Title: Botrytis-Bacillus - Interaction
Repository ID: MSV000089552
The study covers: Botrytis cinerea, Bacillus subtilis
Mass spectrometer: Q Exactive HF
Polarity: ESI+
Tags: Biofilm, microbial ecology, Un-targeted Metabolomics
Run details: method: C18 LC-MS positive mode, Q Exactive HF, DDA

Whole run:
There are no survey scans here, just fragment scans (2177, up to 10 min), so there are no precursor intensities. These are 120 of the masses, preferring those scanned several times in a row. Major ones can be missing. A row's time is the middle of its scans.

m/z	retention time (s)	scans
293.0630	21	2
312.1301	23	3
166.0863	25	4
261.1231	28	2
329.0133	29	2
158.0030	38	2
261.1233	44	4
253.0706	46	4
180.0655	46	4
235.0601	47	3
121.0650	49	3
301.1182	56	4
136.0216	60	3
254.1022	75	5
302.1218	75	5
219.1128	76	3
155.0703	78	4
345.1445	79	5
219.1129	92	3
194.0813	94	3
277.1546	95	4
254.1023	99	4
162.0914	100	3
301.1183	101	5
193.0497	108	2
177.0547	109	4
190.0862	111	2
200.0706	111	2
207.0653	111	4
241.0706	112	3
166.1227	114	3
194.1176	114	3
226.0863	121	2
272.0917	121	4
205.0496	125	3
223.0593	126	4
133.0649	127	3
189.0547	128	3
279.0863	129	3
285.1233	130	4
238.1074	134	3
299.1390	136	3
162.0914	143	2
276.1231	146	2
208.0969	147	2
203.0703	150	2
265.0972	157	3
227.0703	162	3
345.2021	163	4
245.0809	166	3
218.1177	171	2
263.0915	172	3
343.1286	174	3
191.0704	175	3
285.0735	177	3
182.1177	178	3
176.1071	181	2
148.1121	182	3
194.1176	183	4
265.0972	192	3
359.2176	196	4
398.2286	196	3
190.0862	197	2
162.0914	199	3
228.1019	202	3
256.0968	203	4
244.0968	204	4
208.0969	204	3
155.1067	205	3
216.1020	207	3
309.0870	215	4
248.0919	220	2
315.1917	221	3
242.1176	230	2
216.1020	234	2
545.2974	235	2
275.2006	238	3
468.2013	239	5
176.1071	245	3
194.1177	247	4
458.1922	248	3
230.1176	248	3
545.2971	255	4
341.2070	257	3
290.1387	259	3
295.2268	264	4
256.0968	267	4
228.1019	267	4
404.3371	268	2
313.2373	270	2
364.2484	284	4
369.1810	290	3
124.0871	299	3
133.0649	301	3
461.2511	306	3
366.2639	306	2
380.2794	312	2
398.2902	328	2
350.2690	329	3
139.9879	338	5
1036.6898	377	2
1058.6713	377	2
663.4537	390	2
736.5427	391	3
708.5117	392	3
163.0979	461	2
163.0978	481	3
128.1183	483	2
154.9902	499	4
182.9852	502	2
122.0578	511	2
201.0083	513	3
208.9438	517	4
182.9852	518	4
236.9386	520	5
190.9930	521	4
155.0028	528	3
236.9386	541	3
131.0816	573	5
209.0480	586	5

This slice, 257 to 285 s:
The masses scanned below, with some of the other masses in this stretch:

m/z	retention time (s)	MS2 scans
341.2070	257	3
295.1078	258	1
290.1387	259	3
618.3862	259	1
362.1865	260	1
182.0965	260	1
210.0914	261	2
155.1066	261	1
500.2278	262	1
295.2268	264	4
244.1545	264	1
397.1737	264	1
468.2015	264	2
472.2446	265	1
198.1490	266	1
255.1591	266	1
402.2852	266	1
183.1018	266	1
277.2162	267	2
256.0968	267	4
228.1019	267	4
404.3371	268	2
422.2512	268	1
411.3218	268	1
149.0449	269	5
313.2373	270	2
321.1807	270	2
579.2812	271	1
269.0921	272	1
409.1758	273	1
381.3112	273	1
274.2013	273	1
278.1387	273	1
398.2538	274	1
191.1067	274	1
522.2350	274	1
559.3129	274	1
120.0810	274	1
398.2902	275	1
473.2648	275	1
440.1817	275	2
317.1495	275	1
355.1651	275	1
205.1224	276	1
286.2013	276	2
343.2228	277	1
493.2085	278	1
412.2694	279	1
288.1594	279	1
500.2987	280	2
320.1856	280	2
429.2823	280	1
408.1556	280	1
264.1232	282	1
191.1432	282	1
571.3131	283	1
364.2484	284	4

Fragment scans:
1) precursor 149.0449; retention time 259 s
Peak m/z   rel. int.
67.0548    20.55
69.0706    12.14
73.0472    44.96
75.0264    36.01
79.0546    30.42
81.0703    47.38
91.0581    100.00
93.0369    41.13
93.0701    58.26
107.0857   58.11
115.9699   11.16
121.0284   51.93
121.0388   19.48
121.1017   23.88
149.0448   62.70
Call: Fragments with one fitting formula: 79.0546 C6H7+.

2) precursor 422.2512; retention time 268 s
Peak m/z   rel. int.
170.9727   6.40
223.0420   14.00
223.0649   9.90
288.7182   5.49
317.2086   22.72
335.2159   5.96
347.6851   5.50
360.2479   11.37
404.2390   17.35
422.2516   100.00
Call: Composition C21H37NNaO6+; not identified further. This scan alone may not settle the call.

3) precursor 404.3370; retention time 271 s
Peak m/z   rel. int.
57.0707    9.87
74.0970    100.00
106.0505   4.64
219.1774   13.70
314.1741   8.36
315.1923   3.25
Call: Tentative composition C22H46NO5+.

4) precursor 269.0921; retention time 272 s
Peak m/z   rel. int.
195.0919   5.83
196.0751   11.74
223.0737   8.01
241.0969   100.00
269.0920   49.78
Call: C15H13N2O3+; most likely C15H12N2O3 as [M+H]+. No structure assigned.
Possible structures for C15H12N2O3 [M+H]+ (probability): CCC(=O)c1nc(C(=O)O)cc2c1[nH]c1ccccc12 (in silico), p=0.14; 1-acetyl-4-methyl-9H-pyrido[3,4-b]indole-3-carboxylic acid, CC(=O)c1nc(C(=O)O)c(C)c2c1[nH]c1ccccc12, p=0.11; CC(=O)c1nc(C(=O)O)cc2c3ccccc3n(C)c12 (in silico), p=0.05; not listed, p=0.70

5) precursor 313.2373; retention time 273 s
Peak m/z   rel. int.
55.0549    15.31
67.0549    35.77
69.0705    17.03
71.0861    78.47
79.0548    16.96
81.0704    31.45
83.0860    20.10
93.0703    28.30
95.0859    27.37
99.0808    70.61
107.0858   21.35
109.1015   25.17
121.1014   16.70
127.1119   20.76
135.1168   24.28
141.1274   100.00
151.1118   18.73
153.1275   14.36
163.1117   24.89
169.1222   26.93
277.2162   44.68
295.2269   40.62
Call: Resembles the [M+H]+ spectrum of FA 18:2;O (m/z 297.2424); the precursor differs by +O. Ion C18H33O4+, neutral C18H32O4. Suggests an extra oxygen (hydroxylated or oxidized form). The scaffold is a hypothesis.

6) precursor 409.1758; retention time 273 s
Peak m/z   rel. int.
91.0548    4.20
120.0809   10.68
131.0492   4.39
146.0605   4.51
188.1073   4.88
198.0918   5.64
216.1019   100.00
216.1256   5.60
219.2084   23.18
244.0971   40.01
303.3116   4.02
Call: C23H25N2O5+; most likely C23H24N2O5 as [M+H]+. No structure assigned.

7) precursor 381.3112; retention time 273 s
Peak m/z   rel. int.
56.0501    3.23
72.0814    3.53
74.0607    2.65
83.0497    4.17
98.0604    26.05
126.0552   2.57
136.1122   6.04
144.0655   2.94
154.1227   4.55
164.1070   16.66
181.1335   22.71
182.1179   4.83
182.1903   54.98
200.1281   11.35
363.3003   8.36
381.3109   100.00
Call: C22H41N2O3+; most likely C22H40N2O3 as [M+H]+. No structure assigned.
Possible structures for C22H40N2O3 [M+H]+ (probability): CC1(C)CC2(CC(C)(C)N1O)OC1(CCCCCCCCCCC1)NC2=O, p=0.29; CC1(C)CC2(CC(C)(CO)N1)OC1(CCCCCCCCCCC1)NC2=O (in silico), p=0.04; not listed, p=0.67

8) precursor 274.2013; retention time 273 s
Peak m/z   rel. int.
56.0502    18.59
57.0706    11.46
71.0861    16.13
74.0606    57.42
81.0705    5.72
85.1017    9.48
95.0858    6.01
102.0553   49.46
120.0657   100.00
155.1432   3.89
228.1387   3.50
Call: C14H28NO4+; most likely C14H27NO4 as [M+H]+. No structure assigned.
Possible structures for C14H27NO4 [M+H]+ (probability): Thr-C10:0, CCCCCCCCCC(=O)NC(C(=O)O)C(C)O (in silico), p=0.11; not listed, p=0.89

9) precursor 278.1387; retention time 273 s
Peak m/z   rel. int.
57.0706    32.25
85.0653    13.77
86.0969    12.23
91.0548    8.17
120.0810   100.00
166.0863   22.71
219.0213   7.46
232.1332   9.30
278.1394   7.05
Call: C15H20NO4+; most likely C15H19NO4 as [M+H]+. No structure assigned.
Possible structures for C15H19NO4 [M+H]+ (probability): CC(C)CC(=O)C(=O)NC(Cc1ccccc1)C(=O)O (in silico), p=0.15; CCC(C)C(=O)C(=O)NC(Cc1ccccc1)C(=O)O (in silico), p=0.03; not listed, p=0.82

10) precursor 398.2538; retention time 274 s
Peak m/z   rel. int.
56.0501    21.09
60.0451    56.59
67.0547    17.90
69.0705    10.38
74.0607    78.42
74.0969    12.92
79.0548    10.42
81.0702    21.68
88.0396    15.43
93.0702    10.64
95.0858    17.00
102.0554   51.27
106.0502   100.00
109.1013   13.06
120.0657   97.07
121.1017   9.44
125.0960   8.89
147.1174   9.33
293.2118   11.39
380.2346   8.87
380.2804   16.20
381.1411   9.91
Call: C21H36NO6+; most likely C21H35NO6 as [M+H]+. No structure assigned.

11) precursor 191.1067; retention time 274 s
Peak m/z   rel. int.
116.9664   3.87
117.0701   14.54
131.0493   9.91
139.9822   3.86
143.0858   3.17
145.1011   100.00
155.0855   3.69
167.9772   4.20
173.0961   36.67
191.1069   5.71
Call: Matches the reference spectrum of Butylphthalide. Formula C12H14O2, ion [M+H]+, structure CCCCC1OC(=O)c2ccccc21.

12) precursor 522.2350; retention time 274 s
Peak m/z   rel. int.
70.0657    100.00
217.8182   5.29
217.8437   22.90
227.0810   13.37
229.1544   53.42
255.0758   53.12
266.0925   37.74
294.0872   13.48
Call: C27H32N5O6+; most likely C27H31N5O6 as [M+H]+. No structure assigned.

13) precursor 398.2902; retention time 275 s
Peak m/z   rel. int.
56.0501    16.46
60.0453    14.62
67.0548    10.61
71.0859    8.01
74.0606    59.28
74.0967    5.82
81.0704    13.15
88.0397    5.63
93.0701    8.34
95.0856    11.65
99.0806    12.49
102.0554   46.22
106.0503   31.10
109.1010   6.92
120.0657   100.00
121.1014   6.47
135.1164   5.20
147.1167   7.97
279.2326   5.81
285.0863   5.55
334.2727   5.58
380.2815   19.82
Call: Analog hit: FA 14:1 amide of threonine | [M+H]+ | delta +70.0419 | +C4H6O. So [M+H]+ of C22H39NO5. Treat the relationship as a lead only.

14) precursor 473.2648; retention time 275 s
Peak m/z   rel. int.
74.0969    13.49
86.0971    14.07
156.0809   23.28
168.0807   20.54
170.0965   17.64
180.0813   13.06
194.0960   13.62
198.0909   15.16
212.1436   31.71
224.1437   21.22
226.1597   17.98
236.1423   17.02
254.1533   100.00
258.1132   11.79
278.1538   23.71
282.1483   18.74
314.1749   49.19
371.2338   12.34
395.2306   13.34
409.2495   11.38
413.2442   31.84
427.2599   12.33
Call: Precursor loses CH2O2 to 427.2599, C2H4O2 to 413.2442, CH2O2 + H2O to 409.2495. C26H37N2O6+; most likely C26H36N2O6 as [M+H]+. No structure assigned.

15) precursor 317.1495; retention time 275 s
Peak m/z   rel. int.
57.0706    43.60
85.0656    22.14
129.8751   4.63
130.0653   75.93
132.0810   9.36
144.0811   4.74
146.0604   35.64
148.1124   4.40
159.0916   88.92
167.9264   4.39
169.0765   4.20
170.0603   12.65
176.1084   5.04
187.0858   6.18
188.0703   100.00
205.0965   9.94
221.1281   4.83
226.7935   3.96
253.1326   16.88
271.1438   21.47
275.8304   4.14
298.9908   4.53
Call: C17H21N2O4+; most likely C17H20N2O4 as [M+H]+. No structure assigned.
Possible structures for C17H20N2O4 [M+H]+ (probability): CCC(C)C(=O)C(=O)NC(Cc1c[nH]c2ccccc12)C(=O)O, p=0.18; CC(C)CC(=O)C(=O)NC(Cc1c[nH]c2ccccc12)C(=O)O (in silico), p=0.09; not listed, p=0.73

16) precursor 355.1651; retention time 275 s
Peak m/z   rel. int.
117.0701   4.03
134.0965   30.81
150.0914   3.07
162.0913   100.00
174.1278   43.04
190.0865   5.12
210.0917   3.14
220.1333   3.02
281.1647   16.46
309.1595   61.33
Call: C20H23N2O4+; most likely C20H22N2O4 as [M+H]+. No structure assigned. Class: Carboxylic acids and derivatives.

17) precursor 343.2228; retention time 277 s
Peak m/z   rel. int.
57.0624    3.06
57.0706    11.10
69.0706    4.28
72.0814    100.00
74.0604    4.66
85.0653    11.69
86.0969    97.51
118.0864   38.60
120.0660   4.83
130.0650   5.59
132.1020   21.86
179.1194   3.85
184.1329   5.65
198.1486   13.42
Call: C17H31N2O5+; most likely C17H30N2O5 as [M+H]+. No structure assigned. Class: Carboxylic acids and derivatives.

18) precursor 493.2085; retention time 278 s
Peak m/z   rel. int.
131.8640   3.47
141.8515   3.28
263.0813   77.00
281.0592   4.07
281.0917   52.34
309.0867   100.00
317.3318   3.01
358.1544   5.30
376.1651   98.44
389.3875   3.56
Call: C26H29N4O6+; most likely C26H28N4O6 as [M+H]+. No structure assigned.

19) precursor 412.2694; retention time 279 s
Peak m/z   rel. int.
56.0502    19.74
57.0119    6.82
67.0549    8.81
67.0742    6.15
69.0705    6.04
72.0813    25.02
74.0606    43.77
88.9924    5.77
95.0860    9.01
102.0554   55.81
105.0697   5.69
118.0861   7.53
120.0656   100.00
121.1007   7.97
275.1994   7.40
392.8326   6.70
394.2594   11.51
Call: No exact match. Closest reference: FA 18:3 amide of threonine ([M+H]+ 380.2795), shifted by +31.9898 (+O2). So [M+H]+ of C22H37NO6. The link is tentative.

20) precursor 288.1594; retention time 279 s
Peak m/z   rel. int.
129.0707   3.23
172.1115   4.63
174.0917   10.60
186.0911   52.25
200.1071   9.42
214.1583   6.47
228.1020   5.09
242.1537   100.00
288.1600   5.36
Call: C17H22NO3+; most likely C17H21NO3 as [M+H]+. No structure assigned. Class: Carboxylic acids and derivatives.

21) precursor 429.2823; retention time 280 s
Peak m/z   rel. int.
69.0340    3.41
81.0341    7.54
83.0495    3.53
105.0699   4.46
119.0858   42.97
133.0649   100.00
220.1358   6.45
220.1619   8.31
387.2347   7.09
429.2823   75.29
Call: Fragments with one fitting formula: 119.0858 C9H11+, 81.0341 C5H5O+. Formula candidates: C27H41O2S+, score 0.71.

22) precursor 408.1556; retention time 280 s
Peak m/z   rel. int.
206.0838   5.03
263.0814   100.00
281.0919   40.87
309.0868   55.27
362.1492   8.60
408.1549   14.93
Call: C22H22N3O5+; most likely C22H21N3O5 as [M+H]+. No structure assigned.
Possible structures for C22H21N3O5 [M+H]+ (probability): CC(C)C(NC(=O)c1cc2c([nH]c3ccccc32)c(-c2ccc(CO)o2)n1)C(=O)O (in silico), p=0.23; not listed, p=0.77

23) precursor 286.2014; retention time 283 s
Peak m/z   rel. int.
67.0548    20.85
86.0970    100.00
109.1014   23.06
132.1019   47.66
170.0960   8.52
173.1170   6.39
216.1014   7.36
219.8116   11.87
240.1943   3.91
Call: Composition C15H28NO4+; not identified further.

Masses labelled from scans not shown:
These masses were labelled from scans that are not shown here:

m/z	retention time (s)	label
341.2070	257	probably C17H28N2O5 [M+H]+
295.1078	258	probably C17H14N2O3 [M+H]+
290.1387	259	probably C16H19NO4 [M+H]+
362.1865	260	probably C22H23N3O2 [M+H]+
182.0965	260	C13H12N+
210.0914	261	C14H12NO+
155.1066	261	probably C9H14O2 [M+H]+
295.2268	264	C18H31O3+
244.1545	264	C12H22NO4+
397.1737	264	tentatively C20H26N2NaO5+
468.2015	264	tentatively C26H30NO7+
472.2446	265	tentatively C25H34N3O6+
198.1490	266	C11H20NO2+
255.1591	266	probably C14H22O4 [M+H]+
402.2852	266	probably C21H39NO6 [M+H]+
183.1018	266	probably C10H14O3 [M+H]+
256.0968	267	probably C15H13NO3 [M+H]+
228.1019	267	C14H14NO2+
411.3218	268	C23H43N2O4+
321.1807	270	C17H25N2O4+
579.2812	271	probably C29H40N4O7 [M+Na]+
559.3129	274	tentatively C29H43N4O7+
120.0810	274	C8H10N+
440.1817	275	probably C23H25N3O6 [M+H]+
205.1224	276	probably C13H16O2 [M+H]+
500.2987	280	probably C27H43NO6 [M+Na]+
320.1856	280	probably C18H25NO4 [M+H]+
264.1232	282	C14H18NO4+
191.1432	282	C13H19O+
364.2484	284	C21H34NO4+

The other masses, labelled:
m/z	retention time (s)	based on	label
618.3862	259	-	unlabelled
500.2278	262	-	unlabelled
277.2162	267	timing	probably [M+H-2H2O]+ of the molecule that gives 313.2373 (C18H32O4)
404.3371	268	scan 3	tentatively C22H46NO5+
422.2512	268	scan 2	probably C21H37NNaO6+
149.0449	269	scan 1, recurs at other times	unlabelled (perhaps background, or a peak's tail)
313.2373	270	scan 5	probably C18H32O4 [M+H]+
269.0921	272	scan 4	probably C15H12N2O3 [M+H]+
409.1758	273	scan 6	probably C23H24N2O5 [M+H]+
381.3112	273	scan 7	probably C22H40N2O3 [M+H]+
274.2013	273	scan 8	probably C14H27NO4 [M+H]+
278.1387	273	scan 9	probably C15H19NO4 [M+H]+
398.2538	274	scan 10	probably C21H35NO6 [M+H]+
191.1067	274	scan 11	putatively Butylphthalide, C12H14O2 [M+H]+
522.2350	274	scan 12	probably C27H31N5O6 [M+H]+
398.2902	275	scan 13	probably C22H39NO5 [M+H]+
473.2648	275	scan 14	probably C26H36N2O6 [M+H]+
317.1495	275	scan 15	probably C17H20N2O4 [M+H]+
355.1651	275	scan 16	probably C20H22N2O4 [M+H]+
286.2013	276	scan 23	C15H28NO4+
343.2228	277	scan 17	probably C17H30N2O5 [M+H]+
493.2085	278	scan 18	probably C26H28N4O6 [M+H]+
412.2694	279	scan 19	probably C22H37NO6 [M+H]+
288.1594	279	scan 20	probably C17H21NO3 [M+H]+
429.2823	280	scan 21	unlabelled
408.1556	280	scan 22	probably C22H21N3O5 [M+H]+
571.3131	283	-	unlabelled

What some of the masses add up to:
- At 270 s, 2 masses probably come from one molecule, C18H32O4: 313.2373 [M+H]+ and 277.2162 [M+H-2H2O]+.